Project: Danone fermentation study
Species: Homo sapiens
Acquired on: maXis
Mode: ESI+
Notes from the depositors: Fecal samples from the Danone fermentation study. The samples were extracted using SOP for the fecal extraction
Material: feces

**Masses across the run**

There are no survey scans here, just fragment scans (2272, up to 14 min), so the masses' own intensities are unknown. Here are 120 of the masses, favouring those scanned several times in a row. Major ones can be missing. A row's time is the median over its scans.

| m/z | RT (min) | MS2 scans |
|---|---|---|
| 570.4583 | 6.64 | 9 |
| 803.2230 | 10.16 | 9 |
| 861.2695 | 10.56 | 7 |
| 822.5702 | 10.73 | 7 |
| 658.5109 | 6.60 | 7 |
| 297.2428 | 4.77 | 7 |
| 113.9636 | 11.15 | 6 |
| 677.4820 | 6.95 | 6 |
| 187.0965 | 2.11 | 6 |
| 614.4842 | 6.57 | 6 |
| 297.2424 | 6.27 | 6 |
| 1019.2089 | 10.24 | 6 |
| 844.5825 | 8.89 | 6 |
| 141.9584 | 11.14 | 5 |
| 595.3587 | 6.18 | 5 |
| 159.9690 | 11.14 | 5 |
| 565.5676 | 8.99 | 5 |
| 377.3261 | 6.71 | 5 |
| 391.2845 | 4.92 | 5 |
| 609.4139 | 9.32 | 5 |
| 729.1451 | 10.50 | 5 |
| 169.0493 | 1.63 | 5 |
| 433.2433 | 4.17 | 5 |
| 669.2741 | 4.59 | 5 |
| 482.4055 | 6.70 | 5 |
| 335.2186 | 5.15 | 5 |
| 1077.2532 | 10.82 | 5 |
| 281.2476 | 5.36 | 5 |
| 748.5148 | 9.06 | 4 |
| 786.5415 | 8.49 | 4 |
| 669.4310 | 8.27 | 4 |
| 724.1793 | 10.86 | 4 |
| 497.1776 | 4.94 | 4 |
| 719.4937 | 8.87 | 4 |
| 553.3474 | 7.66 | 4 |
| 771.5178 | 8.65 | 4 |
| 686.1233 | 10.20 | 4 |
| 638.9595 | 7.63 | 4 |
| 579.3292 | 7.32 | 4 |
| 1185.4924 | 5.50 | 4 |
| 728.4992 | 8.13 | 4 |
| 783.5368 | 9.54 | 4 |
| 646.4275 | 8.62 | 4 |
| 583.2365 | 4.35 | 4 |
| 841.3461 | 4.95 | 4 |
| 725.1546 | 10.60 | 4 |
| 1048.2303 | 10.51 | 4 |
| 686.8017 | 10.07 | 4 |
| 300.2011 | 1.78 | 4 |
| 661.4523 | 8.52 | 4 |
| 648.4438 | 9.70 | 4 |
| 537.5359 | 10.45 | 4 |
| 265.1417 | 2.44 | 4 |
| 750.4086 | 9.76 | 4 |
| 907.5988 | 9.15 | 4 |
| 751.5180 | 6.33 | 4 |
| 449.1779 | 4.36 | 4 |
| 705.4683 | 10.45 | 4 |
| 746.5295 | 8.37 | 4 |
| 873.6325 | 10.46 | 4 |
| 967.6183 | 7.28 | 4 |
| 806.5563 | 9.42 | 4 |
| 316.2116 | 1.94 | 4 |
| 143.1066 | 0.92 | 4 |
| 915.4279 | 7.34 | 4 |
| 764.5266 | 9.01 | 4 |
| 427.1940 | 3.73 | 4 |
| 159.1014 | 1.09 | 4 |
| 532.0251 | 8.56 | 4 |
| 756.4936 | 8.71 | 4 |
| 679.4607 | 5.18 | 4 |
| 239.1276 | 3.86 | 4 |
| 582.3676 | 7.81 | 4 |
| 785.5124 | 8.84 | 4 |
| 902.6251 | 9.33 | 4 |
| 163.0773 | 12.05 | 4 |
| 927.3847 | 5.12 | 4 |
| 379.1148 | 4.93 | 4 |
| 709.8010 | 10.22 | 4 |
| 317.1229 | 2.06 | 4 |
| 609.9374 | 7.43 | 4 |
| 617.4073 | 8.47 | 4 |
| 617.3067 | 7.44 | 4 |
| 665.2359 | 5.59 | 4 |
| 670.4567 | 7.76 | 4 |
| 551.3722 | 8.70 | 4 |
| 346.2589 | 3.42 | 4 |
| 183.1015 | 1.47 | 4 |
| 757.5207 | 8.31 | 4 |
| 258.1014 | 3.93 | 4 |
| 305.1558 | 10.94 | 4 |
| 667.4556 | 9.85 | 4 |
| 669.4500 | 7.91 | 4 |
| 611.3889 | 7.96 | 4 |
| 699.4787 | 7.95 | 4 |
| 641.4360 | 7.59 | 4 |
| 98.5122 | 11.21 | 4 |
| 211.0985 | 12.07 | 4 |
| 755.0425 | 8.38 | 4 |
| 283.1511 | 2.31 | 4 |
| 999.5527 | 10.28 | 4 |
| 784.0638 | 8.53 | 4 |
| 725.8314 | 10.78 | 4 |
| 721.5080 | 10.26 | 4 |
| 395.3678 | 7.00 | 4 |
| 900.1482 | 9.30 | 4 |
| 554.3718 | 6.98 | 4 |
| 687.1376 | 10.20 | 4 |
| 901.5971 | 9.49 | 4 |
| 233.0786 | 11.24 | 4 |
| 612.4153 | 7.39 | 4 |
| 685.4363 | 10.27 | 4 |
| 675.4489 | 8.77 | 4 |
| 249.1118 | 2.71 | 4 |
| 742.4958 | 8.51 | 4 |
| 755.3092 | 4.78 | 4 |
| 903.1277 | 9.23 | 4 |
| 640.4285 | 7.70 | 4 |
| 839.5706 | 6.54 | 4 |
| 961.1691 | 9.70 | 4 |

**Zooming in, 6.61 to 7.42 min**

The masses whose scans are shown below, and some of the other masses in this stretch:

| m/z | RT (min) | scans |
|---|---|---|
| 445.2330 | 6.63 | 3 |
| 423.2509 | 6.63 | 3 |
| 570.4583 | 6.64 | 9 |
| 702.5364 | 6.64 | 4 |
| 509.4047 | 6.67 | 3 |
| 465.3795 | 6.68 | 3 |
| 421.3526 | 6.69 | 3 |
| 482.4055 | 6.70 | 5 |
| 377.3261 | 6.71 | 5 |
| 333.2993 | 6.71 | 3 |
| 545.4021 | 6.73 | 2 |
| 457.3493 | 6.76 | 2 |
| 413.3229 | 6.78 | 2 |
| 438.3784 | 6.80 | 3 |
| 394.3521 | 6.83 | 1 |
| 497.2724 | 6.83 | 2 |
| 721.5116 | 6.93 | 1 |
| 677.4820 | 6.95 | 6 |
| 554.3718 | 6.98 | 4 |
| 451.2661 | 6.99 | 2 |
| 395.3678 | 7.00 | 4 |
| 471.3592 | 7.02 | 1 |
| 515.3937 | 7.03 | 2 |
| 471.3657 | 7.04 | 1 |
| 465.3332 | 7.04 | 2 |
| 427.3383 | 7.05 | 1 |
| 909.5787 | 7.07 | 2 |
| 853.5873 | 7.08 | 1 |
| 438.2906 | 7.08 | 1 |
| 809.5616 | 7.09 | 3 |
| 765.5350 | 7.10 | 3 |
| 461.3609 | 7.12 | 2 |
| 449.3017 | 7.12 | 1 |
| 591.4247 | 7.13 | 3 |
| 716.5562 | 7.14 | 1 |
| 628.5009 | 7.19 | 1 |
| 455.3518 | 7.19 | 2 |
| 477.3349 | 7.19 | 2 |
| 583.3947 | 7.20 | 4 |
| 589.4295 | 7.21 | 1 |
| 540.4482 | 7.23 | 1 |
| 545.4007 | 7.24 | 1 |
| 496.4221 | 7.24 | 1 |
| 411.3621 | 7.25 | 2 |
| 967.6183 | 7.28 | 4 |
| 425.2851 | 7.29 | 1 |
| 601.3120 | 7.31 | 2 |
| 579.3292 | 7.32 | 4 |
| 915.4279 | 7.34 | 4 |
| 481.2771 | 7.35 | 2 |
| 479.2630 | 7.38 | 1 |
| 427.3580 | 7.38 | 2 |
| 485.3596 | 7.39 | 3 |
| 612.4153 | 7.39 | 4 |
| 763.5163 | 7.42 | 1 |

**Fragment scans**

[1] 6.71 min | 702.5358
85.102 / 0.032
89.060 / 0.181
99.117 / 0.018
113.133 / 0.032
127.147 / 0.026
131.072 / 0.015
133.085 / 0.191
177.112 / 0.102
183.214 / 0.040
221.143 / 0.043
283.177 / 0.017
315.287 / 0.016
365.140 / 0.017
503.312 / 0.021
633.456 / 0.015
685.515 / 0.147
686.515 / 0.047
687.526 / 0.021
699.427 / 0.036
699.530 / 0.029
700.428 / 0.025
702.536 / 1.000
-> Best ion formula, uncertain: C35H76NO12+. A better scan would help confirm this. Confidence 0.72.
Fragment ions:
m/z 702.536 C35H76NO12+ precursor
m/z 177.112 C8H17O4+
m/z 133.085 C6H13O3+
m/z 113.133 C8H17+
m/z 99.117 C7H15+
m/z 89.060 C4H9O2+
Possible structures for C35H72O12 [M+NH4]+ (probability):
CCCCCCCCCCCCCOCCOCCOCCOCCOCCOCCOCCOCCOCCOCCOCCO: 0.12
CC(C)CCCCCCCCCCOCCOCCOCCOCCOCCOCCOCCOCCOCCOCCOCCO: 0.04
not listed: 0.84

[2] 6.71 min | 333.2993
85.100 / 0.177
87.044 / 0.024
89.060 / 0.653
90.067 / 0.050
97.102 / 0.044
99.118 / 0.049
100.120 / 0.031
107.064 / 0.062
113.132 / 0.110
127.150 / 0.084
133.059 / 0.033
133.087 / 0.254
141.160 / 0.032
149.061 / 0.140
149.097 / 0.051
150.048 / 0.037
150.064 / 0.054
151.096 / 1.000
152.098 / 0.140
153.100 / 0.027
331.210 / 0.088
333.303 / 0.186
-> Ion C19H41O4+, likely [M+H]+ of C19H40O4; structure open. A better scan would help confirm this. Confidence 0.87.
Fragment ions:
m/z 333.303 C19H41O4+ precursor
m/z 151.096 C6H15O4+
m/z 113.132 C8H17+
m/z 99.118 C7H15+
m/z 97.102 C7H13+
m/z 85.100 C6H13+
Possible structures for C19H40O4 [M+H]+ (probability):
2-[2-(2-tridecoxyethoxy)ethoxy]ethanol, CCCCCCCCCCCCCOCCOCCOCCO: 0.41
2-[2-[2-(11-methyldodecoxy)ethoxy]ethoxy]ethanol, CC(C)CCCCCCCCCCOCCOCCOCCO: 0.04
not listed: 0.55

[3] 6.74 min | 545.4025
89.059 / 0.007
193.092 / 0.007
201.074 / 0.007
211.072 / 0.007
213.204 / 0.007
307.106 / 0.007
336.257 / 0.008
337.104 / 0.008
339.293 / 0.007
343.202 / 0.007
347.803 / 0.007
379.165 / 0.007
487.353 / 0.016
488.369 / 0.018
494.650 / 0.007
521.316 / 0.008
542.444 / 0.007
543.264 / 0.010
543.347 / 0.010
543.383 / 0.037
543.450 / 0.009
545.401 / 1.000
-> Low-mass fragments fit 89.059 C4H9O2+. No confident formula. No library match.

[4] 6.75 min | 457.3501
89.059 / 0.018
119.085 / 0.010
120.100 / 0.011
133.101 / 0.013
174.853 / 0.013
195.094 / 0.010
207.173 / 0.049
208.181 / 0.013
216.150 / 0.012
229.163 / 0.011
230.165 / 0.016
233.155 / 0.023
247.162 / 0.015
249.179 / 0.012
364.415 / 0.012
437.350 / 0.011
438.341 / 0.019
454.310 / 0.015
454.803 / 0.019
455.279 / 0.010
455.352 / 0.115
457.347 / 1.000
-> Low-mass fragments fit 133.101 C10H13+, 119.085 C9H11+, 89.059 C4H9O2+. No confident formula. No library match.

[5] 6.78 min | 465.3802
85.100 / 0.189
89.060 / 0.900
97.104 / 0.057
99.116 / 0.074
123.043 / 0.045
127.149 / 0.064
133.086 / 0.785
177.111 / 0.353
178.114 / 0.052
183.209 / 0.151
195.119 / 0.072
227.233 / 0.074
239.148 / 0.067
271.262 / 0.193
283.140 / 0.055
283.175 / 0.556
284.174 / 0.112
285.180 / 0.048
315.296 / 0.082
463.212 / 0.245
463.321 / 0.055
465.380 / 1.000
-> Ion C25H53O7+, likely [M+H]+ of C25H52O7; structure open. Confidence 0.81. Class: Organooxygen compounds. A better scan would help confirm this.
Fragment ions:
m/z 465.380 C25H53O7+ precursor
m/z 283.175 C12H27O7+
m/z 271.262 C17H35O2+
m/z 239.148 C10H23O6+
m/z 123.043 C7H7O2+
m/z 99.116 C7H15+
Possible structures for C25H52O7 [M+H]+ (probability):
CCCCCCCCCCCCCOCCOCCOCCOCCOCCOCCO: 0.27
CC(C)CCCCCCCCCCOCCOCCOCCOCCOCCOCCO: 0.04
not listed: 0.69

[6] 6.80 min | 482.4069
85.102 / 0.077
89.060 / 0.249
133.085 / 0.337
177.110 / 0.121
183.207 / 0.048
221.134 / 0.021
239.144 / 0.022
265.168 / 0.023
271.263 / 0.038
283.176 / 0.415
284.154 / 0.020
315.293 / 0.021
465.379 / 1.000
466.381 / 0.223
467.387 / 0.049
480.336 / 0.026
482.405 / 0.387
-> Comes out with scan 5, and the two masses fit one molecule, C25H52O7, as [M+H]+ there and [M+NH4]+ here. The ion is then C25H56NO7+.
Fragment ions:
m/z 482.405 C25H56NO7+ precursor
m/z 465.379 C25H53O7+ loss of NH3
m/z 283.176 C12H27O7+
Possible structures for C25H52O7 [M+NH4]+ (probability):
CCCCCCCCCCCCCOCCOCCOCCOCCOCCOCCO: 0.33
CC(C)CCCCCCCCCCOCCOCCOCCOCCOCCOCCO: 0.15
not listed: 0.52

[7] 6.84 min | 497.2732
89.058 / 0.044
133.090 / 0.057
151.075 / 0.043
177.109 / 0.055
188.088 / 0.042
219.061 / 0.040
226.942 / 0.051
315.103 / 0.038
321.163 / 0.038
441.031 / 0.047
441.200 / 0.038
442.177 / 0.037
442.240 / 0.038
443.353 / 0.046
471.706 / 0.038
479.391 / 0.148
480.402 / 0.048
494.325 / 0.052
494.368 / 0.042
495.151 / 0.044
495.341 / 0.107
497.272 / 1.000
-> Ion formula C24H42NaO9+; adduct and structure open. Another ion of the same compound would help confirm this.

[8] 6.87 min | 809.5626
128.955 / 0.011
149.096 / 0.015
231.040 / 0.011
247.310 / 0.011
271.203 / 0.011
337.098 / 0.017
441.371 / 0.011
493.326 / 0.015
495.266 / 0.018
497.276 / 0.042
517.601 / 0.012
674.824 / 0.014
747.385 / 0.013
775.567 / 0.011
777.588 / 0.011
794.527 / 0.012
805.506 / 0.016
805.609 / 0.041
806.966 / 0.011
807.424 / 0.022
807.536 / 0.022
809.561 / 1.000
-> Low-mass fragments fit 149.096 C10H13O+. No confident formula. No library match.

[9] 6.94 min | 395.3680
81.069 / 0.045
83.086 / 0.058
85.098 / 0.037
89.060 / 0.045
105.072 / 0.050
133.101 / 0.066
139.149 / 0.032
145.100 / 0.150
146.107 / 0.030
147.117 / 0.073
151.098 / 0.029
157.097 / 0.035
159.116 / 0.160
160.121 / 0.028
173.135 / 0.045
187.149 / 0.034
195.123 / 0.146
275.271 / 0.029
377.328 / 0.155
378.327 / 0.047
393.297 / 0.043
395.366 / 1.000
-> Best ion formula, uncertain: C29H47+. A better scan would help confirm this.

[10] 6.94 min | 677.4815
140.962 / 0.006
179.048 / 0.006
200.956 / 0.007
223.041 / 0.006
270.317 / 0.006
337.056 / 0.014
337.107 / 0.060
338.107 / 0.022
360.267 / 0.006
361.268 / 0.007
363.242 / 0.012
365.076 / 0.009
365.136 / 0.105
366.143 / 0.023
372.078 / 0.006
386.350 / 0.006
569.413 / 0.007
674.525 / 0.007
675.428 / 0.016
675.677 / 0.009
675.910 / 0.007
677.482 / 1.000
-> Best ion formula, uncertain: C34H70NaO11+. Another ion of the same compound would help confirm this.

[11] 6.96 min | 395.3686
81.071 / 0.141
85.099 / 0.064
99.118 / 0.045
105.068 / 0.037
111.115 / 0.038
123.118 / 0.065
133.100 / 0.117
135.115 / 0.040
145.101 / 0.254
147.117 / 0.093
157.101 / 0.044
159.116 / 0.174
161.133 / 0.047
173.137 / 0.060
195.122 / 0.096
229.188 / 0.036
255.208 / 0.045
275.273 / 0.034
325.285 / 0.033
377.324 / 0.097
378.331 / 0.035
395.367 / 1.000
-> Best ion formula, uncertain: C29H47+. A better scan would help confirm this.

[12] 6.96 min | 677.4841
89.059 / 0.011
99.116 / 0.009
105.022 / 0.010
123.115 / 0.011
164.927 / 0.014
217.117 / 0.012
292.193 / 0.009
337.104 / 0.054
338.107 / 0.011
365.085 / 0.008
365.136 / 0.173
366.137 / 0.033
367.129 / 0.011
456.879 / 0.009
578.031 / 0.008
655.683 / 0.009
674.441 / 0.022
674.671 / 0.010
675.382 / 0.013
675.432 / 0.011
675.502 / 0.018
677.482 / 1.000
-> Best ion formula, uncertain: C34H70NaO11+. Another ion of the same compound would help confirm this.

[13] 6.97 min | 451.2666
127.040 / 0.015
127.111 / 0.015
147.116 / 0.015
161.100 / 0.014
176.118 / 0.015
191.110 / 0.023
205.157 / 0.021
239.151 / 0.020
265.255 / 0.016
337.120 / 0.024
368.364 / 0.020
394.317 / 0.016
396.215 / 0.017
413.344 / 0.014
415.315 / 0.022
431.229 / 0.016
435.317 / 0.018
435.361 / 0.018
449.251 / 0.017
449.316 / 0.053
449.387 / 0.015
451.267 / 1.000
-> Ion formula C23H40NaO7+; adduct and structure open. Another ion of the same compound would help confirm this.

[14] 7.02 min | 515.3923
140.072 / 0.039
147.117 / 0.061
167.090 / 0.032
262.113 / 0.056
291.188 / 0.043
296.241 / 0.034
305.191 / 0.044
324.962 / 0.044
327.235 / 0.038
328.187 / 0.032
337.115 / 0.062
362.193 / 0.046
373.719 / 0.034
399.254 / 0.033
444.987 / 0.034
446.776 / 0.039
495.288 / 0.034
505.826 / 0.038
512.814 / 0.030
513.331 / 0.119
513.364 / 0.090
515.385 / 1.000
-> Low-mass fragments fit 147.117 C11H15+. No confident formula. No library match.

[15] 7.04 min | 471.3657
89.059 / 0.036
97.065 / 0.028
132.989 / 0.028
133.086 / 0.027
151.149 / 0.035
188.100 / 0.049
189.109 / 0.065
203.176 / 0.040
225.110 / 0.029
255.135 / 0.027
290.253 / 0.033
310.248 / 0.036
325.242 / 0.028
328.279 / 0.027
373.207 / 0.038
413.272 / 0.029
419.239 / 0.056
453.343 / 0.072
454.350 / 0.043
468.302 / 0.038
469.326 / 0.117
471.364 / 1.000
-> Low-mass fragments fit 133.086 C6H13O3+, 97.065 C6H9O+, 89.059 C4H9O2+. No confident formula. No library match.

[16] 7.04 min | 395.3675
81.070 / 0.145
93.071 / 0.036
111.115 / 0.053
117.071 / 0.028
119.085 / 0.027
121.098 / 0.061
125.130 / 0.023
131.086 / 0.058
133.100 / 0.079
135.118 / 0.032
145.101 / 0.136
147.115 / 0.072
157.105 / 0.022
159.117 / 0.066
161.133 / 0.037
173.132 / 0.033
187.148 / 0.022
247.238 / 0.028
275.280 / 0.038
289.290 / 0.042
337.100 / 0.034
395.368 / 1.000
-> Best ion formula, uncertain: C29H47+. Confidence 0.88.
Fragment ions:
m/z 395.368 C29H47+ precursor
m/z 289.290 C21H37+
m/z 187.148 C14H19+
m/z 173.132 C13H17+
m/z 161.133 C12H17+
m/z 159.117 C12H15+
m/z 145.101 C11H13+
m/z 131.086 C10H11+
m/z 119.085 C9H11+
m/z 93.071 C7H9+
m/z 81.070 C6H9+
Possible structures (probability):
Ikshusterol, CCC(CCC(C)C1CCC2C3C(O)C=C4CC(O)CCC4(C)C3CCC12C)C(C)C as [M+H-2H2O]+: 0.19
Stigmast-4-ene-3,6-diol, CCC(CCC(C)C1CCC2C3CC(O)C4=CC(O)CCC4(C)C3CCC12C)C(C)C as [M+H-2H2O]+: 0.04
CCC(CCC(C)C1CCC2C3C=CC4=CC=CCC4(C)C3CCC12C)C(C)C as [M+H]+: 0.04
not listed: 0.73

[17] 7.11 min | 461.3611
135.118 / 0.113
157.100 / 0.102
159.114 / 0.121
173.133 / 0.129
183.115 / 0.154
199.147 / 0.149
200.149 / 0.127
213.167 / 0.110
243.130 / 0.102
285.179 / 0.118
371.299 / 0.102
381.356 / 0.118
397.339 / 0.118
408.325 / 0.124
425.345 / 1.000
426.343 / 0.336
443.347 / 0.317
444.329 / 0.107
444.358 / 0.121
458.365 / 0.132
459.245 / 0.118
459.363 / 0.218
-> Ion formula C29H49O4+; adduct and structure open.

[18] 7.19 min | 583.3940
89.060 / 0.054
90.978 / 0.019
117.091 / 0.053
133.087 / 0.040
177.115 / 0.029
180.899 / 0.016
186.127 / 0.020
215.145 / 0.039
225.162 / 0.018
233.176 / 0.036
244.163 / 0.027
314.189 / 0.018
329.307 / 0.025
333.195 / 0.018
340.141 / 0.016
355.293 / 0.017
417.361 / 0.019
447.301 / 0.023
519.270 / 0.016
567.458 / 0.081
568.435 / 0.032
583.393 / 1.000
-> Best ion formula, uncertain: C34H56NaO6+. Another ion of the same compound would help confirm this.

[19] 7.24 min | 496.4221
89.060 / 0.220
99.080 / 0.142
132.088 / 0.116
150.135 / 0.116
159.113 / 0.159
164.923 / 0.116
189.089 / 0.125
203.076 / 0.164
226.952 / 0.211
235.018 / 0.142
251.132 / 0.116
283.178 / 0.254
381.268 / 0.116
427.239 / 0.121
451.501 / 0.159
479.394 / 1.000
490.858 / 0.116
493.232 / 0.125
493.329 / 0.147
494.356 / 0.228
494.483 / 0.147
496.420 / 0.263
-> Best ion formula, uncertain: C26H58NO7+. A better scan would help confirm this.

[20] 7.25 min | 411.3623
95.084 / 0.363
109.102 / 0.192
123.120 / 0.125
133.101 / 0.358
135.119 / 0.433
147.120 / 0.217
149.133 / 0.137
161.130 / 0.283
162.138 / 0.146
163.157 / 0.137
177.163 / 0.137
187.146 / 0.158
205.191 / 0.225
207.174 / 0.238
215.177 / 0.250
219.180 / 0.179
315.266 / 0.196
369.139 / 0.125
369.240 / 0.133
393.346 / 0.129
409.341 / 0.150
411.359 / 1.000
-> Ion formula C29H47O+; adduct and structure open.

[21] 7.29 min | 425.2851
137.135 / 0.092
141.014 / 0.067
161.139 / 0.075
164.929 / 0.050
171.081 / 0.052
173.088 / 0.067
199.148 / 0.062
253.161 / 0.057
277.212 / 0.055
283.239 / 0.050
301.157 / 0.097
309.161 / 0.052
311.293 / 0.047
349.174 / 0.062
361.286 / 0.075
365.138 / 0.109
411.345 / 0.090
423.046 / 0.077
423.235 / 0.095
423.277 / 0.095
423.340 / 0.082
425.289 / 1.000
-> Best ion formula, uncertain: C22H42NaO6+. A better scan would help confirm this.

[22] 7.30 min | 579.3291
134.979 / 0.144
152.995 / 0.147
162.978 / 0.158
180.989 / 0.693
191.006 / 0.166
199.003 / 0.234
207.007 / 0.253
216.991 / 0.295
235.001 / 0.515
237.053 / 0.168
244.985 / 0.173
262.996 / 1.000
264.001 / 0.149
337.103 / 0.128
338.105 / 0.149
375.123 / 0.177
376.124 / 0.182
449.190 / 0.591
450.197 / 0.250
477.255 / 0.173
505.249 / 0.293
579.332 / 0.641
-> Best ion formula, uncertain: C28H52O10P+.

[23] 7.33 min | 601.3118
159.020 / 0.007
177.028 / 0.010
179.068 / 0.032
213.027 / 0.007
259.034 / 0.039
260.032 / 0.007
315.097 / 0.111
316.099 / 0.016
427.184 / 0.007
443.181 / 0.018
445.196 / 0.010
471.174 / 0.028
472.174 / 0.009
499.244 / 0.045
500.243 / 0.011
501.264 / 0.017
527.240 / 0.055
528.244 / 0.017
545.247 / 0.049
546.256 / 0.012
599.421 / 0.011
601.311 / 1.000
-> Ion C28H51NaO10P+, likely [M+Na]+ of C28H51O10P; structure open. Confidence 0.84.
Fragment ions:
m/z 601.311 C28H51NaO10P+ precursor
m/z 545.247 C24H43NaO10P+ loss of C4H8
m/z 527.240 C24H41NaO9P+ loss of C4H10O
m/z 471.174 C20H33NaO9P+
m/z 443.181 C19H33NaO8P+
m/z 427.184 C19H33NaO7P+
m/z 259.034 C8H13NaO6P+
m/z 179.068 C8H12NaO3+
m/z 177.028 C4H11NaO4P+

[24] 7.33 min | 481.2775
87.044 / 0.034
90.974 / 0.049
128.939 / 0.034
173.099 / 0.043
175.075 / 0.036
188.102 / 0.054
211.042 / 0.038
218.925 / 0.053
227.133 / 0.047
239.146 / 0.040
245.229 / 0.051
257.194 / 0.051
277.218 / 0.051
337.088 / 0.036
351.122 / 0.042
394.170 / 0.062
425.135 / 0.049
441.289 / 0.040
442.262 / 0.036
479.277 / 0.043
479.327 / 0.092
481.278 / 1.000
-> Best ion formula, uncertain: C24H42NaO8+. Another ion of the same compound would help confirm this.

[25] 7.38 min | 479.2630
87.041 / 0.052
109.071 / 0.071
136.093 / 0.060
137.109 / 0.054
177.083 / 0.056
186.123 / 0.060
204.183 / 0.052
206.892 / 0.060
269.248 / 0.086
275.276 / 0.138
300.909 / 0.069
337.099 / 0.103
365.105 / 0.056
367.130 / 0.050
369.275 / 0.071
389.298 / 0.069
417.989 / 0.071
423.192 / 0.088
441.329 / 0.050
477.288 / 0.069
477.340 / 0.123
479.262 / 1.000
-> Best ion formula, uncertain: C24H40NaO8+. A better scan would help confirm this.

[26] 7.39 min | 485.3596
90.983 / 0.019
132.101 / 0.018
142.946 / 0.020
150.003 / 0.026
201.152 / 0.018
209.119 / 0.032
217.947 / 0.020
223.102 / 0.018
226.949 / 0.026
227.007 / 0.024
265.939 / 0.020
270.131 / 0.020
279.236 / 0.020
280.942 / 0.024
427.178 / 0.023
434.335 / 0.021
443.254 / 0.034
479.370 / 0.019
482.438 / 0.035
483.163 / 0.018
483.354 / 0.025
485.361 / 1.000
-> Best ion formula, uncertain: C31H49O4+. A better scan would help confirm this.

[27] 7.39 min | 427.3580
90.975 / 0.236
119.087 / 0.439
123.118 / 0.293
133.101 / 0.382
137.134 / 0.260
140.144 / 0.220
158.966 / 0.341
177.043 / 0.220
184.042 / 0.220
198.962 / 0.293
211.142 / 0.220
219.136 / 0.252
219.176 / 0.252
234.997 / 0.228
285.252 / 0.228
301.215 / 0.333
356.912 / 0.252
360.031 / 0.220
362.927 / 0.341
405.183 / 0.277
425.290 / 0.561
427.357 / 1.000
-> Best ion formula, uncertain: C29H47O2+. A better scan would help confirm this.

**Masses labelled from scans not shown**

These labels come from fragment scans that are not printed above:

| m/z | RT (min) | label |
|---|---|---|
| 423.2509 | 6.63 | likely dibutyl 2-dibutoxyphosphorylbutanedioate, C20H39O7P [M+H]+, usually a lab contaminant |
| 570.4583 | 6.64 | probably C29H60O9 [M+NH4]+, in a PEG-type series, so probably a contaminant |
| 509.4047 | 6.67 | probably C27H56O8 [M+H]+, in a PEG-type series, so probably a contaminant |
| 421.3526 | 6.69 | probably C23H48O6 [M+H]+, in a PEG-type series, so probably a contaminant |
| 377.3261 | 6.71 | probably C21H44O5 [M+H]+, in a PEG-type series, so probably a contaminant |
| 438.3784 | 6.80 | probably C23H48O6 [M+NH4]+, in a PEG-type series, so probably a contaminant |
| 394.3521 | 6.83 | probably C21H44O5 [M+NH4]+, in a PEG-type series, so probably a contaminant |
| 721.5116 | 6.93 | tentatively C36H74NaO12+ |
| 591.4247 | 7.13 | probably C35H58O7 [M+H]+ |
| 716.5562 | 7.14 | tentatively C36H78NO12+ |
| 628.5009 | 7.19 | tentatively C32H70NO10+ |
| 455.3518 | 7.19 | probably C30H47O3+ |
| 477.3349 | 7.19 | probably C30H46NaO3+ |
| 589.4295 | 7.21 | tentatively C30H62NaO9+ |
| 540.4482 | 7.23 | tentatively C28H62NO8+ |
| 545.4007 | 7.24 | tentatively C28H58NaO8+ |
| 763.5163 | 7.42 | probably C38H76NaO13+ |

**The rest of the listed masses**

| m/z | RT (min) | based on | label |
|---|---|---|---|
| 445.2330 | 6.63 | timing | probably [M+Na]+ of the molecule that gives 423.2509 (likely dibutyl 2-dibutoxyphosphorylbutanedioate), usually a lab contaminant |
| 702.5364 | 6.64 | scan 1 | tentatively C35H76NO12+, in a PEG-type series, so probably a contaminant |
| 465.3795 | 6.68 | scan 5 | probably C25H52O7 [M+H]+, in a PEG-type series, so probably a contaminant |
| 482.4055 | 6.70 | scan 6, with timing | probably [M+NH4]+ of the molecule that gives 465.3795 (C25H52O7), in a PEG-type series, so probably a contaminant |
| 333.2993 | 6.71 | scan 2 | probably C19H40O4 [M+H]+, in a PEG-type series, so probably a contaminant |
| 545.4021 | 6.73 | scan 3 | unknown |
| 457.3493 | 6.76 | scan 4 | unknown |
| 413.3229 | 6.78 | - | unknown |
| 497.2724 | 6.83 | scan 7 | probably C24H42NaO9+ |
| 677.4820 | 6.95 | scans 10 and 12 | tentatively C34H70NaO11+ |
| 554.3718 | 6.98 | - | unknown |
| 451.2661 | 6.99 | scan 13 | probably C23H40NaO7+ |
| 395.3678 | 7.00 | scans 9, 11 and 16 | tentatively C29H47+ |
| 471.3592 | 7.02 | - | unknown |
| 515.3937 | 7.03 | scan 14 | unknown |
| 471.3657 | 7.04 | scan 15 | unknown |
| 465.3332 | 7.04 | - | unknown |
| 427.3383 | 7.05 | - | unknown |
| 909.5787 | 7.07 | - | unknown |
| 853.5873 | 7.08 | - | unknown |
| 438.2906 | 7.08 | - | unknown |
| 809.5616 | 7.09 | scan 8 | unknown |
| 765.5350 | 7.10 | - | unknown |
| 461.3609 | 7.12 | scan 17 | probably C29H49O4+ |
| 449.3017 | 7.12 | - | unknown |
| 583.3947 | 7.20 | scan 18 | tentatively C34H56NaO6+ |
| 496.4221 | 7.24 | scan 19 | tentatively C26H58NO7+ |
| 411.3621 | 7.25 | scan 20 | probably C29H47O+ |
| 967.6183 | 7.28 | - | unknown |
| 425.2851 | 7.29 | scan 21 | tentatively C22H42NaO6+ |
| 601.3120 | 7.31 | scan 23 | probably C28H51O10P [M+Na]+ |
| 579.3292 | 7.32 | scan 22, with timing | probably [M+H]+ of the molecule that gives 601.3120 (C28H51O10P) |
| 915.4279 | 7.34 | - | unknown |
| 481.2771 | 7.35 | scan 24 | tentatively C24H42NaO8+ |
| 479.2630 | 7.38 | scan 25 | tentatively C24H40NaO8+ |
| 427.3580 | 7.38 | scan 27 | tentatively C29H47O2+ |
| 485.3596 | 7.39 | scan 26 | tentatively C31H49O4+ |
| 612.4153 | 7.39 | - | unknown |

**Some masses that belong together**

- At 6.63 min, 2 masses probably come from one molecule, likely dibutyl 2-dibutoxyphosphorylbutanedioate (C20H39O7P), usually a lab contaminant: 423.2509 [M+H]+ and 445.2330 [M+Na]+.
- At 6.68 min, 2 masses probably come from one molecule, C25H52O7, in a PEG-type series, so probably a contaminant: 465.3795 [M+H]+ and 482.4055 [M+NH4]+.
- At 7.31 min, 2 masses probably come from one molecule, C28H51O10P: 601.3120 [M+Na]+ and 579.3292 [M+H]+.